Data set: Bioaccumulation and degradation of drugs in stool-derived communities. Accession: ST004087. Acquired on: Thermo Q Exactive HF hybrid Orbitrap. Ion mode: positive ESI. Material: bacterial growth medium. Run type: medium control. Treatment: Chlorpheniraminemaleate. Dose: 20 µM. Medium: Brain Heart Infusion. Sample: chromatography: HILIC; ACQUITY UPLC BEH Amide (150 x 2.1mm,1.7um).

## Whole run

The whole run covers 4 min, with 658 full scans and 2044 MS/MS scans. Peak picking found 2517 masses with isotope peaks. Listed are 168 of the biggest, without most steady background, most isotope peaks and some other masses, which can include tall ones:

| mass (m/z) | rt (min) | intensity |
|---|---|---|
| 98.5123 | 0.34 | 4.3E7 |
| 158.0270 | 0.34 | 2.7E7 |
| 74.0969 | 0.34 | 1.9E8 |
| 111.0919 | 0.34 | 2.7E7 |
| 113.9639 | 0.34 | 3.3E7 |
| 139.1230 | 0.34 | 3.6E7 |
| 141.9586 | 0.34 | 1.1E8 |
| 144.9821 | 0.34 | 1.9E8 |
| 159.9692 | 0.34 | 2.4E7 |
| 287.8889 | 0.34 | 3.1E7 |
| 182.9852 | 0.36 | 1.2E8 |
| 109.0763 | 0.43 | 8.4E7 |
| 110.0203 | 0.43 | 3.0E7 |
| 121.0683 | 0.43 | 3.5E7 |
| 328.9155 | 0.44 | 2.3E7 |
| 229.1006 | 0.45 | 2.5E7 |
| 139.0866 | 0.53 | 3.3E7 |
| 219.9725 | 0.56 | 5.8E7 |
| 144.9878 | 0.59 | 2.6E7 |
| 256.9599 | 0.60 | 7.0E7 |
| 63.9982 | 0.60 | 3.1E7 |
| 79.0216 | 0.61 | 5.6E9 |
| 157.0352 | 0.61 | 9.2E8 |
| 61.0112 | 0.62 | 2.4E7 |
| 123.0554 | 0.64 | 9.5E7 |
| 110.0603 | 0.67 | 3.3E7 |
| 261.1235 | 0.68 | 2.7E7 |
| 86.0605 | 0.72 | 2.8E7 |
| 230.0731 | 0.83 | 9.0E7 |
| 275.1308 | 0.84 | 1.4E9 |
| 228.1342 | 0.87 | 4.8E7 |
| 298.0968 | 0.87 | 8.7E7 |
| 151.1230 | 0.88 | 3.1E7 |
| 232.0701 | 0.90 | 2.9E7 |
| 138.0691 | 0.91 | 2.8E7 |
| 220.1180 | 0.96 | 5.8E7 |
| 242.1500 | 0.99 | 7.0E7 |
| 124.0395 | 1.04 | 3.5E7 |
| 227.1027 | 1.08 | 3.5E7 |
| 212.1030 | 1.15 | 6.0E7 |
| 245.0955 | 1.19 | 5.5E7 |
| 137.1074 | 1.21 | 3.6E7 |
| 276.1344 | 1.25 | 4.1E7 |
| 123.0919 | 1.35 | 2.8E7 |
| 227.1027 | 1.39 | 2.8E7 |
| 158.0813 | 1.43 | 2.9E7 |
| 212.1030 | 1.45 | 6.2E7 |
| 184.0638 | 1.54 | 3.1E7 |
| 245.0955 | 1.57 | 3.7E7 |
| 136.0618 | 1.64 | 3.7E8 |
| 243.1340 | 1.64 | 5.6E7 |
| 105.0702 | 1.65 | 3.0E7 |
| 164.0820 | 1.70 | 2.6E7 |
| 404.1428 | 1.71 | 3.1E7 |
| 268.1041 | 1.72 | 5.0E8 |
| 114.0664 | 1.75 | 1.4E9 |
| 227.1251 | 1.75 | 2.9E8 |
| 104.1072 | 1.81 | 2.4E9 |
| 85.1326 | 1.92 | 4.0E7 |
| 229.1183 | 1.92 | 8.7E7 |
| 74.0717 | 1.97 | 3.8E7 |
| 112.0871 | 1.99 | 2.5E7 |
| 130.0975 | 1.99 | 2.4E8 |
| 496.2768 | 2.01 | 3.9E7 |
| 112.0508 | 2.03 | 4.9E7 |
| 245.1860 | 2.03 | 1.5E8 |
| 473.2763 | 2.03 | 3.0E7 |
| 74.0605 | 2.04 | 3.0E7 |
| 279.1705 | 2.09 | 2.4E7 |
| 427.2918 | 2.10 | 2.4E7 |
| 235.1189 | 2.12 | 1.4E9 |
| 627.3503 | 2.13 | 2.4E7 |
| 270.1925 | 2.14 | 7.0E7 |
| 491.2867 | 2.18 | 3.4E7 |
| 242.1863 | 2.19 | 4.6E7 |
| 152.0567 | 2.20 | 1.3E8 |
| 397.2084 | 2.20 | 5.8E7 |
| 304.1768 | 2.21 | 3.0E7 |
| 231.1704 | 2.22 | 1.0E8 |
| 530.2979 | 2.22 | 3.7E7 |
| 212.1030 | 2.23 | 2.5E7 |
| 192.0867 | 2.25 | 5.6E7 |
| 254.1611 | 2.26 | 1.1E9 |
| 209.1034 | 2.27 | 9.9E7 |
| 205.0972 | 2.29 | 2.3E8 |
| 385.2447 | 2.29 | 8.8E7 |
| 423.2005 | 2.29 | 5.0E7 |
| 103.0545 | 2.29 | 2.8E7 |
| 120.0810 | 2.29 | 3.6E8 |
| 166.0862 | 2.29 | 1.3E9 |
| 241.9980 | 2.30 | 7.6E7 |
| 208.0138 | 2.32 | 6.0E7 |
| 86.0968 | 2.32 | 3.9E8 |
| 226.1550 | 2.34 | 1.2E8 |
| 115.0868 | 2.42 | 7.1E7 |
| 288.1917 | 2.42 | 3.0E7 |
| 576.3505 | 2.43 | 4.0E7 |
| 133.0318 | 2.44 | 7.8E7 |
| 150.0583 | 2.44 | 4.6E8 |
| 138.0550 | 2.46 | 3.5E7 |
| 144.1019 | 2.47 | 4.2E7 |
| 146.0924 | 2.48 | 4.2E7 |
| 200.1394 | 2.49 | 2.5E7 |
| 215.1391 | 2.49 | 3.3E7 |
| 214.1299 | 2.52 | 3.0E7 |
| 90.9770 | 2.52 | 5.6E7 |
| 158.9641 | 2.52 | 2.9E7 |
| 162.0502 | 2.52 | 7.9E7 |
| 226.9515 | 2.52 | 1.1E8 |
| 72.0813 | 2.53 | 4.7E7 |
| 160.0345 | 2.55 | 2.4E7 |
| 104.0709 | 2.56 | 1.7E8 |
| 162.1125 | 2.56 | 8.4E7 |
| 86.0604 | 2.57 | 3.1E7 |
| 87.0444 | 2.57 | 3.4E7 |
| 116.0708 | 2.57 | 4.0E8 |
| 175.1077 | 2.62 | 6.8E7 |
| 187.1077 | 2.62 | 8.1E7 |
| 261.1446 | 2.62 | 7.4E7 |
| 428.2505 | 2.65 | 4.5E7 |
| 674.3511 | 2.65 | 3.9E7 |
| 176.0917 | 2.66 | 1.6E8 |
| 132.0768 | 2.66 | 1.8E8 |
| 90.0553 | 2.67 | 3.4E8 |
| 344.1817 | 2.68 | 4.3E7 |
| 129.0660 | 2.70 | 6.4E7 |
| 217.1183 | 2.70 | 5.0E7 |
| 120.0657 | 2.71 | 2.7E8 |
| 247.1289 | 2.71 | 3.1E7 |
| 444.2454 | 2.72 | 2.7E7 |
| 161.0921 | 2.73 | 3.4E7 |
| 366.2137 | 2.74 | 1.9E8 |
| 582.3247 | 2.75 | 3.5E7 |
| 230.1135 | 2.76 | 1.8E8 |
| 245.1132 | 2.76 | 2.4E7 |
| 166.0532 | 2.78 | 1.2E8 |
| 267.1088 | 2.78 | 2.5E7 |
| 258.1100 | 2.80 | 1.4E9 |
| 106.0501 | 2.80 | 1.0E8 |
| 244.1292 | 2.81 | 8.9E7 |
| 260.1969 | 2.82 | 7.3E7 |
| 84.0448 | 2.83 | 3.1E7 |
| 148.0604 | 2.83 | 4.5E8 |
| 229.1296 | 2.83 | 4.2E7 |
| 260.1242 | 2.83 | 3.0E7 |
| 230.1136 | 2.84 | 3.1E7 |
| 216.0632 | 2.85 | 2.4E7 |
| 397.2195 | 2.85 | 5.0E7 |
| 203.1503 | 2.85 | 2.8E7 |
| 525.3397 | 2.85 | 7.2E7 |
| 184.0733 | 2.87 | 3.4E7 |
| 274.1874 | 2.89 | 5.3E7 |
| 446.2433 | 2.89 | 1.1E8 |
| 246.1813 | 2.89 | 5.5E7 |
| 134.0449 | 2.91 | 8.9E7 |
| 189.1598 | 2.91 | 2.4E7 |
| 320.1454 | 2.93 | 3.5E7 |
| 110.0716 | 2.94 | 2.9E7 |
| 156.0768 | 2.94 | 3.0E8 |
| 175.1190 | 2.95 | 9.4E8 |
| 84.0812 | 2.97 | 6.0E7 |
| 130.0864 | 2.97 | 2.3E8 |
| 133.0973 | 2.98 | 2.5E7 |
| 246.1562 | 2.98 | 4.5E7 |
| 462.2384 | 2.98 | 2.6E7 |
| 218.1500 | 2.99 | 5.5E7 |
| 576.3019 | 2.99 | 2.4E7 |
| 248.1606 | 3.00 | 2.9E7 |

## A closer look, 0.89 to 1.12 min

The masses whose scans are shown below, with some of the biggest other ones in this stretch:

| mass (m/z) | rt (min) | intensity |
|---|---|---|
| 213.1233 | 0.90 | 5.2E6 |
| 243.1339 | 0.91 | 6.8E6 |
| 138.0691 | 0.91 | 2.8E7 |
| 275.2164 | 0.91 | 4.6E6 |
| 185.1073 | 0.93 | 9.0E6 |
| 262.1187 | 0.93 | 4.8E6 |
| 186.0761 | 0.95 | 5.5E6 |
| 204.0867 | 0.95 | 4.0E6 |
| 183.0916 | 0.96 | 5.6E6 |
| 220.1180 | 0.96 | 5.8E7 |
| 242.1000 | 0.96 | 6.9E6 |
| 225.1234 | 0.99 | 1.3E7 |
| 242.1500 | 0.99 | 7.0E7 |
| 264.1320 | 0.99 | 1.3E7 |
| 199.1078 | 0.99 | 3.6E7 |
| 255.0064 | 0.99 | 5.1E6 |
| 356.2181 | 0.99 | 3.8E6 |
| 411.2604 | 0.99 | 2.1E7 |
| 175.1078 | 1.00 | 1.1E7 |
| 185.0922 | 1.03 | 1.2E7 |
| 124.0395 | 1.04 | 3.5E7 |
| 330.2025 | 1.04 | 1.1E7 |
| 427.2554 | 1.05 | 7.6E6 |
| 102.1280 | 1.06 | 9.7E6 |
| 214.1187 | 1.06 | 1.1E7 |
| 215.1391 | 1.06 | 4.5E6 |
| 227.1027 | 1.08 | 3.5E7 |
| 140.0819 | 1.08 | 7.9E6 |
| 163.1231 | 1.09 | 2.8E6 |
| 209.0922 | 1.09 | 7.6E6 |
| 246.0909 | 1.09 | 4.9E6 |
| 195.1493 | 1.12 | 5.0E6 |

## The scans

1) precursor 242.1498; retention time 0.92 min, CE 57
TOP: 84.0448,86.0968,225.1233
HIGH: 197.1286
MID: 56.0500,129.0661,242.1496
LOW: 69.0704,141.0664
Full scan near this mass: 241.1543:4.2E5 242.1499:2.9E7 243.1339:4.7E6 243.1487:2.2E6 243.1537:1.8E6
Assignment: Tentatively CC(C)CC1NC(=O)C(CCC(N)=O)NC1=O or a related isomer (C11H19N3O3, [M+H]+). Class: Carboxylic acids and derivatives.
Fragment ions: m/z 56.0500 C3H6N+ | m/z 84.0448 C4H6NO+ | m/z 86.0968 C5H12N+ | m/z 129.0661 C5H9N2O2+ | m/z 197.1286 C10H17N2O2+ (CH3NO lost) | m/z 225.1233 C11H17N2O3+ (NH3 lost) | m/z 242.1496 precursor

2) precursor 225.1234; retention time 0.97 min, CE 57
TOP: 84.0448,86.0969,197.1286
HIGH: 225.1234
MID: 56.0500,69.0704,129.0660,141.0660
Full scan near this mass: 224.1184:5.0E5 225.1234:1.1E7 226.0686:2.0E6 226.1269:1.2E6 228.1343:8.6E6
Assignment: Comes out with scan 1, and the two masses fit one molecule, C11H19N3O3, as [M+H]+ there and [M+H-NH3]+ here. So this ion is probably C11H17N2O3+.
Fragment ions: m/z 56.0500 C3H6N+ | m/z 69.0704 C5H9+ | m/z 84.0448 C4H6NO+ | m/z 86.0969 C5H12N+ | m/z 129.0660 C5H9N2O2+ (C6H8O lost) | m/z 141.0660 C6H9N2O2+ (C5H8O lost) | m/z 197.1286 C10H17N2O2+ (CO lost) | m/z 225.1234 precursor

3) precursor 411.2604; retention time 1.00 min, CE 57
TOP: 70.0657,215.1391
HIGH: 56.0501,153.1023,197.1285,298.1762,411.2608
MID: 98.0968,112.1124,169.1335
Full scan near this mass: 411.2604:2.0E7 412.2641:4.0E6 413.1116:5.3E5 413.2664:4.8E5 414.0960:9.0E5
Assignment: Likely formula C20H34N4O5 ([M+H]+, ion C20H35N4O5+). Class: Polypeptides.
Fragment ions: m/z 56.0501 C3H6N+ | m/z 70.0657 C4H8N+ | m/z 98.0968 C6H12N+ | m/z 112.1124 C7H14N+ | m/z 153.1023 C8H13N2O+ | m/z 169.1335 C9H17N2O+ | m/z 197.1285 C10H17N2O2+ | m/z 215.1391 C10H19N2O3+ | m/z 298.1762 C14H24N3O4+ | m/z 411.2608 precursor

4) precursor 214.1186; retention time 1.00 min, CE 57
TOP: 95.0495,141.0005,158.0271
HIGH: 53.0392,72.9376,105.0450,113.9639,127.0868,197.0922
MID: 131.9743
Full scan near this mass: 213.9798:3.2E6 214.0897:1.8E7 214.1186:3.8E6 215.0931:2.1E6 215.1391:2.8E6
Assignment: Likely formula C9H15N3O3 ([M+H]+, ion C9H16N3O3+). Class: Carboxylic acids and derivatives.
Fragment ions: m/z 53.0392 C4H5+ | m/z 95.0495 C6H7O+ | m/z 105.0450 C6H5N2+ | m/z 127.0868 C6H11N2O+ (C3H5NO2 lost) | m/z 197.0922 C9H13N2O3+ (NH3 lost)
Structure candidates for C9H15N3O3 [M+H]+, most likely first: 2-[(2S,5S)-3,6-dioxo-5-propan-2-ylpiperazin-2-yl]acetamide, CC(C)C1NC(=O)C(CC(N)=O)NC1=O (in silico): 0.14 | N-[1-(2,5-dioxoimidazolidin-4-yl)-2-methylpropyl]acetamide, CC(=O)NC(C(C)C)C1NC(=O)NC1=O: 0.03 | not listed: 0.83

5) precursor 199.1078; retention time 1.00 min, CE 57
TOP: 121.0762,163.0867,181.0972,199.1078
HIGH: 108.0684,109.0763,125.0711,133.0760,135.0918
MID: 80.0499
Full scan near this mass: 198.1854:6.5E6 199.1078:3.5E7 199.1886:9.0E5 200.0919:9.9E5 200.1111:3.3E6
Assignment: Likely formula C9H14N2O3 ([M+H]+, ion C9H15N2O3+). Class: Diazines.
Fragment ions: m/z 80.0499 C5H6N+ | m/z 108.0684 C6H8N2+• | m/z 109.0763 C6H9N2+ (C3H6O3 lost) | m/z 121.0762 C7H9N2+ (C2H6O3 lost) | m/z 125.0711 C6H9N2O+ (C3H6O2 lost) | m/z 133.0760 C8H9N2+ | m/z 135.0918 C8H11N2+ (CH2O2 + H2O lost) | m/z 163.0867 C9H11N2O+ (2 H2O lost) | m/z 181.0972 C9H13N2O2+ (H2O lost) | m/z 199.1078 precursor
Structure candidates for C9H14N2O3 [M+H]+, most likely first: 4-(6-methylpyrazin-2-yl)butane-1,2,3-triol, Cc1cncc(CC(O)C(O)CO)n1: 0.16 | 2-Methyl-3-(2',3',4'-trihydroxybutyl)pyrazine, Cc1nccnc1CC(O)C(O)CO: 0.13 | not listed: 0.71

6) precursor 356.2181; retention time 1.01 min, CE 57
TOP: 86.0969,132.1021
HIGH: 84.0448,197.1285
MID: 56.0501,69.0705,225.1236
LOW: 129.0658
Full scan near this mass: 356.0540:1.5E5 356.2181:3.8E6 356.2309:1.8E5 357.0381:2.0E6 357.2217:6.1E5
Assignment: The ion is C17H30N3O5+.
Fragment ions: m/z 56.0501 C3H6N+ | m/z 69.0705 C5H9+ | m/z 84.0448 C4H6NO+ | m/z 86.0969 C5H12N+ | m/z 132.1021 C6H14NO2+ | m/z 197.1285 C10H17N2O2+ | m/z 225.1236 C11H17N2O3+

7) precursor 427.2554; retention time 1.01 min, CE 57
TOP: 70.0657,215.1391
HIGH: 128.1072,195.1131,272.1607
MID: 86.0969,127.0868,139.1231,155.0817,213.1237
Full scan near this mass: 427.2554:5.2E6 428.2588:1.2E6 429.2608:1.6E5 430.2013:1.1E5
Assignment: Likely formula C20H34N4O6 ([M+H]+, ion C20H35N4O6+). Class: Polypeptides.
Fragment ions: m/z 70.0657 C4H8N+ | m/z 86.0969 C5H12N+ | m/z 127.0868 C6H11N2O+ | m/z 128.1072 C7H14NO+ | m/z 139.1231 C8H15N2+ | m/z 155.0817 C7H11N2O2+ | m/z 195.1131 C10H15N2O2+ | m/z 213.1237 C10H17N2O3+ | m/z 215.1391 C10H19N2O3+ | m/z 272.1607 C12H22N3O4+
Structure candidates for C20H34N4O6 [M+H]+, most likely first: CC(=O)NC(CC(C)C)C(=O)NCC(=O)N1CCCC1C(=O)NC(C(=O)O)C(C)C (in silico): 0.12 | not listed: 0.88

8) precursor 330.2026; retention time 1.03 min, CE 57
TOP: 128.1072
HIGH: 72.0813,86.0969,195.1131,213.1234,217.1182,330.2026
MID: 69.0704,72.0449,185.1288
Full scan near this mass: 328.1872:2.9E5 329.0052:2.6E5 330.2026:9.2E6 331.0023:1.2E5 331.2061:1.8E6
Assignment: Likely formula C15H27N3O5 ([M+H]+, ion C15H28N3O5+). Class: Carboxylic acids and derivatives.
Fragment ions: m/z 69.0704 C5H9+ | m/z 72.0449 C3H6NO+ | m/z 72.0813 C4H10N+ | m/z 86.0969 C5H12N+ | m/z 128.1072 C7H14NO+ | m/z 185.1288 C9H17N2O2+ | m/z 195.1131 C10H15N2O2+ | m/z 213.1234 C10H17N2O3+ | m/z 217.1182 C9H17N2O4+ | m/z 330.2026 precursor

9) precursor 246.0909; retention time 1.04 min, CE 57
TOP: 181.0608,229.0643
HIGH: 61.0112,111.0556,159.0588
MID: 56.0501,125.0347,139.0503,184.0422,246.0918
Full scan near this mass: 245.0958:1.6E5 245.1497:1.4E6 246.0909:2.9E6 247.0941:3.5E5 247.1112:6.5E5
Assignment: Likely formula C9H15N3O3S ([M+H]+, ion C9H16N3O3S+).
Fragment ions: m/z 56.0501 C3H6N+ | m/z 61.0112 C2H5S+ | m/z 111.0556 C5H7N2O+ | m/z 125.0347 C5H5N2O2+ | m/z 139.0503 C6H7N2O2+ | m/z 159.0588 C6H11N2OS+ (C3H5NO2 lost) | m/z 181.0608 C8H9N2O3+ | m/z 184.0422 C8H10NO2S+ (CH6N2O lost) | m/z 229.0643 C9H13N2O3S+ (NH3 lost) | m/z 246.0918 precursor
Structure candidates for C9H15N3O3S [M+H]+, most likely first: CSCCC1NC(=O)C(CC(N)=O)NC1=O (in silico): 0.17 | not listed: 0.83

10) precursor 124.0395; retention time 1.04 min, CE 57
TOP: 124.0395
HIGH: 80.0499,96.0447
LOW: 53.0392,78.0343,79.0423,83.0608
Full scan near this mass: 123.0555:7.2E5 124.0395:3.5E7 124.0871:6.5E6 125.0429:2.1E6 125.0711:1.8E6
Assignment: C6H5NO2, seen as [M+H]+. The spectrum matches nicotinic acid, O=C(O)c1cccnc1 (MSI level 2). Alternative with the same formula: Isonicotinic acid (O=C(O)c1ccncc1). Belongs to Pyridines and derivatives.
Fragment ions: m/z 53.0392 C4H5+ (C2HNO2 lost) | m/z 78.0343 C5H4N+ (CH2O2 lost) | m/z 80.0499 C5H6N+ (CO2 lost) | m/z 96.0447 C5H6NO+ (CO lost) | m/z 124.0395 precursor

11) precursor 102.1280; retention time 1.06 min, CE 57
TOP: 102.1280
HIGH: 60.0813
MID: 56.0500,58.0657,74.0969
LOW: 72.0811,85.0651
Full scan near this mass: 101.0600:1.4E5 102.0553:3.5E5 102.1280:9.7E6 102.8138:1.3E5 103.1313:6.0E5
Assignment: The ion is C6H16N+. Class: Organonitrogen compounds.
Fragment ions: m/z 58.0657 C3H8N+ (C3H8 lost) | m/z 60.0813 C3H10N+ (C3H6 lost) | m/z 72.0811 C4H10N+ (C2H6 lost) | m/z 74.0969 C4H12N+ (C2H4 lost) | m/z 102.1280 precursor

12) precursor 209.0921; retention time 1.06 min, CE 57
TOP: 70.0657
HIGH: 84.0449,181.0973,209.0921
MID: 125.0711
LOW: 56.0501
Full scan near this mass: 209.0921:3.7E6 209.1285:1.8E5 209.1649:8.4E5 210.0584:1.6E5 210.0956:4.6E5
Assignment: The ion is C10H13N2O3+. Class: Carboxylic acids and derivatives.
Fragment ions: m/z 70.0657 C4H8N+ | m/z 84.0449 C4H6NO+ | m/z 125.0711 C6H9N2O+ (C4H4O2 lost) | m/z 181.0973 C9H13N2O2+ (CO lost) | m/z 209.0921 precursor

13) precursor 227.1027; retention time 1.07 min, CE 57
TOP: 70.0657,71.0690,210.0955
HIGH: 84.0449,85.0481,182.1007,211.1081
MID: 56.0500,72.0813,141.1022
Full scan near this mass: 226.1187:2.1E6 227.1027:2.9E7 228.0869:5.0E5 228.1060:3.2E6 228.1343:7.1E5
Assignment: The ion is C10H15N2O4+.

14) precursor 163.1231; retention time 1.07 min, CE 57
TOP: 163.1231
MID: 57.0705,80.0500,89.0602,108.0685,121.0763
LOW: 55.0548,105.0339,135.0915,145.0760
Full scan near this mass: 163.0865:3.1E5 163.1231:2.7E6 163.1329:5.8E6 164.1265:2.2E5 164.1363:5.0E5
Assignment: The ion is C10H15N2+. Class: Diazines.
Fragment ions: m/z 55.0548 C4H7+ | m/z 57.0705 C4H9+ | m/z 80.0500 C5H6N+ (C5H9N lost) | m/z 108.0685 C6H8N2+• | m/z 121.0763 C7H9N2+ (C3H6 lost) | m/z 135.0915 C8H11N2+ (C2H4 lost) | m/z 163.1231 precursor
Structure candidates for C10H14N2 [M+H]+, most likely first: CC(C)=Cc1nc(C)cnc1C (in silico): 0.05 | 3,5-dimethyl-2-(2-methylprop-1-enyl)pyrazine, CC(C)=Cc1ncc(C)nc1C: 0.04 | CC(C)=Cc1cnc(C)c(C)n1 (in silico): 0.03 | not listed: 0.88

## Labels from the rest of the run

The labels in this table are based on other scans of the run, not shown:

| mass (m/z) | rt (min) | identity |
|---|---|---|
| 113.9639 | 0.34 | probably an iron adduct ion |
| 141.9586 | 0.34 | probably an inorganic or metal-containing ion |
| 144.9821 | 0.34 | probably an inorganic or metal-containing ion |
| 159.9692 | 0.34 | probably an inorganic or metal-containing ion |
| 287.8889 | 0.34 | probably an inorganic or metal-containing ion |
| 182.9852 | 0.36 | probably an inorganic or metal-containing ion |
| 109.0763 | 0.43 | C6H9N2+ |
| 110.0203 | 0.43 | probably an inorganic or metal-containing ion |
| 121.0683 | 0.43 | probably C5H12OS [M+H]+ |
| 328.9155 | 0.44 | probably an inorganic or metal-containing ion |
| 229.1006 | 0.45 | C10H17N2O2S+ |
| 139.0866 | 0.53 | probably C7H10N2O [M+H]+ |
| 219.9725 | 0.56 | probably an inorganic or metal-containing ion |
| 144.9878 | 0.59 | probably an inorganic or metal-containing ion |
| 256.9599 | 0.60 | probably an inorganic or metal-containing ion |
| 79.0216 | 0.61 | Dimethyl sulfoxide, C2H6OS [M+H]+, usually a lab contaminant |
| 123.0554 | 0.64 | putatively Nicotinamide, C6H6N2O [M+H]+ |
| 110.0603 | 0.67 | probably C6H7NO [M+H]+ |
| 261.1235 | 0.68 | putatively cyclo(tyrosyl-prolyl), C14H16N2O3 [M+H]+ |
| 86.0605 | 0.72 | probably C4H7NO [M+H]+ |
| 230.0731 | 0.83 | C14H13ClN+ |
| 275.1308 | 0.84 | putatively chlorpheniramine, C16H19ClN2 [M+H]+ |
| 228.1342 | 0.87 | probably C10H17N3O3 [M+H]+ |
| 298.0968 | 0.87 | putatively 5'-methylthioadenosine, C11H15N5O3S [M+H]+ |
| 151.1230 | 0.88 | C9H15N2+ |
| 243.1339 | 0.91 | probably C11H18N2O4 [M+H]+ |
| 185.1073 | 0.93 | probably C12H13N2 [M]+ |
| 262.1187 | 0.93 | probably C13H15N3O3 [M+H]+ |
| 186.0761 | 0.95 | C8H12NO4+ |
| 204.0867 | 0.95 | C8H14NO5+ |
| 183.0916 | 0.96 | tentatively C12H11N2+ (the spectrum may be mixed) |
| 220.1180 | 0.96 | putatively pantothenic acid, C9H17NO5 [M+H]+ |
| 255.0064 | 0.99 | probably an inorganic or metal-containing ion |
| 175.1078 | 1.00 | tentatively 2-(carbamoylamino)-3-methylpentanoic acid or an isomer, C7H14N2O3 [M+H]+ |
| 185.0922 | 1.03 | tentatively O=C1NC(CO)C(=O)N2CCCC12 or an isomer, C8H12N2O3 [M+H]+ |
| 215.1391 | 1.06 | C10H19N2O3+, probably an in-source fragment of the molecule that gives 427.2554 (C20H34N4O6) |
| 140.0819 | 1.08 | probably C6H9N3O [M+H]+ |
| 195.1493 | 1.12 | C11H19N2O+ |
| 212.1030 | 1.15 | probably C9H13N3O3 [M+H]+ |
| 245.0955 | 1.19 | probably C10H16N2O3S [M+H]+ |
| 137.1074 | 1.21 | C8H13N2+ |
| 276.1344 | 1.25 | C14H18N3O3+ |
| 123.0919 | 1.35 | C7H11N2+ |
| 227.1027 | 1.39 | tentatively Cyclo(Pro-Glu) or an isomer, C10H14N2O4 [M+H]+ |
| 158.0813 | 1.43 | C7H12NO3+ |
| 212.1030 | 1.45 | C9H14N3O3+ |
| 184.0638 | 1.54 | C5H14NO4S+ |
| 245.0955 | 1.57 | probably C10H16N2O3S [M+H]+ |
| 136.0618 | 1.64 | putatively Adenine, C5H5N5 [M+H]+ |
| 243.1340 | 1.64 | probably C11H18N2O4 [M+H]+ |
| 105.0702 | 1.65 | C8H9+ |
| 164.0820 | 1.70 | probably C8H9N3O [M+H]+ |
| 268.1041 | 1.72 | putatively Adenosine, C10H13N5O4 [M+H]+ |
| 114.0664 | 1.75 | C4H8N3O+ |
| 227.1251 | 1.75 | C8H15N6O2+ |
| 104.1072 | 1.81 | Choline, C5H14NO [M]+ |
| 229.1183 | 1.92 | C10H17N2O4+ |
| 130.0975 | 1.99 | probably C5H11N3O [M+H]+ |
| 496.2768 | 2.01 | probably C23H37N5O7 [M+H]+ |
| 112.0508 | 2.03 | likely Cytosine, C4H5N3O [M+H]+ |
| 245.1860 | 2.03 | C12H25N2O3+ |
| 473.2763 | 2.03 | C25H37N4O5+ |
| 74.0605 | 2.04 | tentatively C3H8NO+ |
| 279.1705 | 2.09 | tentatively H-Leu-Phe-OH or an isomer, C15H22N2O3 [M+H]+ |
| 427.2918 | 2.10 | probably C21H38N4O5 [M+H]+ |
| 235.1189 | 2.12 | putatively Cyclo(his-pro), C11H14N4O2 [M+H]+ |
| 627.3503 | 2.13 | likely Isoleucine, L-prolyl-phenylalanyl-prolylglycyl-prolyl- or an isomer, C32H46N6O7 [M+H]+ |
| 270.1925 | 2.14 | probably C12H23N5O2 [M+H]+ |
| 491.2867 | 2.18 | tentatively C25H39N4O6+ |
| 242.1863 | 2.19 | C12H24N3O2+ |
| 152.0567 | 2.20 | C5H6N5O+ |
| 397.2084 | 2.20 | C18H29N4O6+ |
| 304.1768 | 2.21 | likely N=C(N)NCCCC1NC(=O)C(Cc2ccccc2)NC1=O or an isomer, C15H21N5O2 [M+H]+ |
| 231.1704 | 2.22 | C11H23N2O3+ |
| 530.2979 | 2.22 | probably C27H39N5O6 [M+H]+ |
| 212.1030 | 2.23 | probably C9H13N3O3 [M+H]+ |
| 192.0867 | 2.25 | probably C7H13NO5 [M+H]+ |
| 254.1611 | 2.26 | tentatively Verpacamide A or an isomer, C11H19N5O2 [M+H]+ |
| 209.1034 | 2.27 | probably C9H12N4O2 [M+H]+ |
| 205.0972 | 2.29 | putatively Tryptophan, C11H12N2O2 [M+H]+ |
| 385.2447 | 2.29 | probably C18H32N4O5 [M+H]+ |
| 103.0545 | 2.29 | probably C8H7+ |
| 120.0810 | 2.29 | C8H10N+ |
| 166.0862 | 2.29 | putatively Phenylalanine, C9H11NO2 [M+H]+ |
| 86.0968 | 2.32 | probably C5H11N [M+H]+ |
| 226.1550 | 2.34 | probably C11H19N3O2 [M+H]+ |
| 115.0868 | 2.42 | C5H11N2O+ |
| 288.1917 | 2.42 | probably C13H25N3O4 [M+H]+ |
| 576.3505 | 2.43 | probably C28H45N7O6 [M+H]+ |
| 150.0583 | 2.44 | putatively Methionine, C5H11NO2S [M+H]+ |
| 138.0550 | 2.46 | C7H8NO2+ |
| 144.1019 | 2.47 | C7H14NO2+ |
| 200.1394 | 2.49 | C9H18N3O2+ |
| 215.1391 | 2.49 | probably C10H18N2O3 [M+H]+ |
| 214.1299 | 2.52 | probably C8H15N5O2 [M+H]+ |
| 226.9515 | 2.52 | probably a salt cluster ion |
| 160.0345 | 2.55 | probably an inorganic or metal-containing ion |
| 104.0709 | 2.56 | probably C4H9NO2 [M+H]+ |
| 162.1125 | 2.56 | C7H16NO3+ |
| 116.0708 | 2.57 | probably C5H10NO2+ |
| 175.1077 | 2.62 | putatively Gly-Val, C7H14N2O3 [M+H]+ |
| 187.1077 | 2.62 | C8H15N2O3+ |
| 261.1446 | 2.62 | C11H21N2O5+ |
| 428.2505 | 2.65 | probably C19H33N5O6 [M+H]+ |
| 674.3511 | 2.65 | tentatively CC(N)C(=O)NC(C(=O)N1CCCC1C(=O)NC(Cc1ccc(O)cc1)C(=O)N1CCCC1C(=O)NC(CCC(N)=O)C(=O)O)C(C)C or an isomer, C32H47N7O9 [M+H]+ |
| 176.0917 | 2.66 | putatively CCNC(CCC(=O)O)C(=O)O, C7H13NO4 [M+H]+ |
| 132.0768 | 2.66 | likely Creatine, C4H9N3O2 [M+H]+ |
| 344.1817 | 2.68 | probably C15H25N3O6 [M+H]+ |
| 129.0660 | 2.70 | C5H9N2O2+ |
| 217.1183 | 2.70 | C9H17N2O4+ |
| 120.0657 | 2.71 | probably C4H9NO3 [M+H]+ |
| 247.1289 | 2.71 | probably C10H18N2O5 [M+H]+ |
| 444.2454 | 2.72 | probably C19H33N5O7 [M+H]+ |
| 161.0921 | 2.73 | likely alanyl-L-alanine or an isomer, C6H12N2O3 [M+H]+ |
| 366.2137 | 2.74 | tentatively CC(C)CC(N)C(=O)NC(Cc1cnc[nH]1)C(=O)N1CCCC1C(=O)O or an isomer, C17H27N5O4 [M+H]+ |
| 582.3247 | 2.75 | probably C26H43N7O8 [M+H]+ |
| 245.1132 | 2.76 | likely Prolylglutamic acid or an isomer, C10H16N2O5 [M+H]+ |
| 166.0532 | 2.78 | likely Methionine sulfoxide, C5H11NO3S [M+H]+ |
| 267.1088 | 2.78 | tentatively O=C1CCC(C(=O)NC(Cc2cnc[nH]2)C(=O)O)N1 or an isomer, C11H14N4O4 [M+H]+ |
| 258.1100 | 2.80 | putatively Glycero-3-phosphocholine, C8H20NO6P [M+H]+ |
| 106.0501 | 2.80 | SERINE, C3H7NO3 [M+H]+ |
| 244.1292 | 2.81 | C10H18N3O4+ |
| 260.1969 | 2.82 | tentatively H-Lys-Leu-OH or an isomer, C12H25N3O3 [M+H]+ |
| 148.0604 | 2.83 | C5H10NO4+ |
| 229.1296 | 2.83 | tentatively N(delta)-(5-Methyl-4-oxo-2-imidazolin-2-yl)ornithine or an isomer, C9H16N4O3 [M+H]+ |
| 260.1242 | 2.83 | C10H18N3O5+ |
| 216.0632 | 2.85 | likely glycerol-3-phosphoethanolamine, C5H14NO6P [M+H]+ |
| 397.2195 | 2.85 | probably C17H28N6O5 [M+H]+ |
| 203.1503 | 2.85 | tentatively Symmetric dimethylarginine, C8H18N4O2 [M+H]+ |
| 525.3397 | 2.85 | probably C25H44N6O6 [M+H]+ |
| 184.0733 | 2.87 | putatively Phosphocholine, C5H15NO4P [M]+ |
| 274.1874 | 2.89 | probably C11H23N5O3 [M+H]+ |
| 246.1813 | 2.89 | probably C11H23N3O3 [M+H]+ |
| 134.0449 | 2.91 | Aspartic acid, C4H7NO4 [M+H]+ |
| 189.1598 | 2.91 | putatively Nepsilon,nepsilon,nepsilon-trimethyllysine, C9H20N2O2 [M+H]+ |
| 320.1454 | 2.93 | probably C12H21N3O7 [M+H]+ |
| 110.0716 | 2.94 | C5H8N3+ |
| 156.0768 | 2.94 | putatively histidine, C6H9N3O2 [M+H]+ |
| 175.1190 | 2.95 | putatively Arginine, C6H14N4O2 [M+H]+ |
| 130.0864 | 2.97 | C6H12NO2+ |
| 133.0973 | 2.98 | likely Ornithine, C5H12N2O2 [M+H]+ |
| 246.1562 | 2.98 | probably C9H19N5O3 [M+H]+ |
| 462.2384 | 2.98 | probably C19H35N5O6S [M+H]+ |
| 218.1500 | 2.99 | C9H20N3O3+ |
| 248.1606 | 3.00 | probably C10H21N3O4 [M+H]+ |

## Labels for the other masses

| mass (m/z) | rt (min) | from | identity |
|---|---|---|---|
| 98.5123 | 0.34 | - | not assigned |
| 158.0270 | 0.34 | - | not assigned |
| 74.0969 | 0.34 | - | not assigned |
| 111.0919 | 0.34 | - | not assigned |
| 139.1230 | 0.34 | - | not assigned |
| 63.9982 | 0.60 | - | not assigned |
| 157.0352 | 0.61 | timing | probably [2M+H]+ of the molecule that gives 79.0216 (Dimethyl sulfoxide), usually a lab contaminant |
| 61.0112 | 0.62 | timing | probably [M+H-H2O]+ of the molecule that gives 79.0216 (Dimethyl sulfoxide), usually a lab contaminant |
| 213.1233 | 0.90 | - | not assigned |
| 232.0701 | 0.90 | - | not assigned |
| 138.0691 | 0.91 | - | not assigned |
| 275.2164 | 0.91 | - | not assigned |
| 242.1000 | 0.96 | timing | probably [M+Na]+ of the molecule that gives 220.1180 (putatively pantothenic acid) |
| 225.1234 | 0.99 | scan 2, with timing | probably [M+H-NH3]+ of the molecule that gives 242.1500 (tentatively CC(C)CC1NC(=O)C(CCC(N)=O)NC1=O or an isomer) |
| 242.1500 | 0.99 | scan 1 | tentatively CC(C)CC1NC(=O)C(CCC(N)=O)NC1=O or an isomer, C11H19N3O3 [M+H]+ |
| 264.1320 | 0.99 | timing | probably [M+Na]+ of the molecule that gives 242.1500 (tentatively CC(C)CC1NC(=O)C(CCC(N)=O)NC1=O or an isomer) |
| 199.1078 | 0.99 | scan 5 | probably C9H14N2O3 [M+H]+ |
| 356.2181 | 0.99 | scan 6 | C17H30N3O5+ |
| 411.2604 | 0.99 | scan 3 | probably C20H34N4O5 [M+H]+ |
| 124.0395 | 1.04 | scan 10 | putatively nicotinic acid or an isomer, C6H5NO2 [M+H]+ |
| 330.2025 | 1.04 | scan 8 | probably C15H27N3O5 [M+H]+ |
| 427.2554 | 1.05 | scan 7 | probably C20H34N4O6 [M+H]+ |
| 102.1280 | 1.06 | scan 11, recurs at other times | C6H16N+ (perhaps background, or a peak's tail) |
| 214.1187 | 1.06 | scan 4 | probably C9H15N3O3 [M+H]+ |
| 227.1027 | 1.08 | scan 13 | probably C10H15N2O4+ |
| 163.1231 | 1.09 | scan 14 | C10H15N2+ |
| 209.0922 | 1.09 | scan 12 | C10H13N2O3+ |
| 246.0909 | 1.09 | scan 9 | probably C9H15N3O3S [M+H]+ |
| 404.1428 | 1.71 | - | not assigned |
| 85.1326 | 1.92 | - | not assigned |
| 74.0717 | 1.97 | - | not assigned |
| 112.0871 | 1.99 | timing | probably [M+H-H2O]+ of the molecule that gives 130.0975 (C5H11N3O) |
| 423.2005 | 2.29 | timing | probably [M+K]+ of the molecule that gives 385.2447 (C18H32N4O5) |
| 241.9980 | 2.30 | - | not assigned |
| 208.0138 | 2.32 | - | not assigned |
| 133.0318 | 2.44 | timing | probably [M+H-NH3]+ of the molecule that gives 150.0583 (putatively Methionine) |
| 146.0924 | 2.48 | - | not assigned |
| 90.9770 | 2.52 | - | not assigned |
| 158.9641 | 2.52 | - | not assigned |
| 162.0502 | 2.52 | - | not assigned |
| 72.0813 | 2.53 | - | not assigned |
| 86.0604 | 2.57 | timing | probably [M+H-H2O]+ of the molecule that gives 104.0709 (C4H9NO2) |
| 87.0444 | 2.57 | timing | probably [M+H-NH3]+ of the molecule that gives 104.0709 (C4H9NO2) |
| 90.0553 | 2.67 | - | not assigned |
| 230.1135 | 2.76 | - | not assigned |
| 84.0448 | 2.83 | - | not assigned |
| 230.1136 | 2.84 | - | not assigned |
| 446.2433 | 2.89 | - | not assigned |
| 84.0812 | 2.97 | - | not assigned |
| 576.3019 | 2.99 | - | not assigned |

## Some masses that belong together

- At 0.61 min, 3 masses probably come from one molecule, Dimethyl sulfoxide (C2H6OS), usually a lab contaminant: 79.0216 [M+H]+, 61.0112 [M+H-H2O]+ and 157.0352 [2M+H]+.
- At 0.96 min, 2 masses probably come from one molecule, putatively pantothenic acid (C9H17NO5): 220.1180 [M+H]+ and 242.1000 [M+Na]+.
- At 0.99 min, 3 masses probably come from one molecule, tentatively CC(C)CC1NC(=O)C(CCC(N)=O)NC1=O or an isomer (C11H19N3O3): 242.1500 [M+H]+, 264.1320 [M+Na]+ and 225.1234 [M+H-NH3]+.
- At 1.05 min, 2 masses probably come from one molecule, C20H34N4O6: 427.2554 [M+H]+ and 215.1391 fragment.
- At 1.99 min, 2 masses probably come from one molecule, C5H11N3O: 130.0975 [M+H]+ and 112.0871 [M+H-H2O]+.
- At 2.29 min, 2 masses probably come from one molecule, C18H32N4O5: 385.2447 [M+H]+ and 423.2005 [M+K]+.
- At 2.44 min, 2 masses probably come from one molecule, putatively Methionine (C5H11NO2S): 150.0583 [M+H]+ and 133.0318 [M+H-NH3]+.
- At 2.56 min, 3 masses probably come from one molecule, C4H9NO2: 104.0709 [M+H]+, 86.0604 [M+H-H2O]+ and 87.0444 [M+H-NH3]+.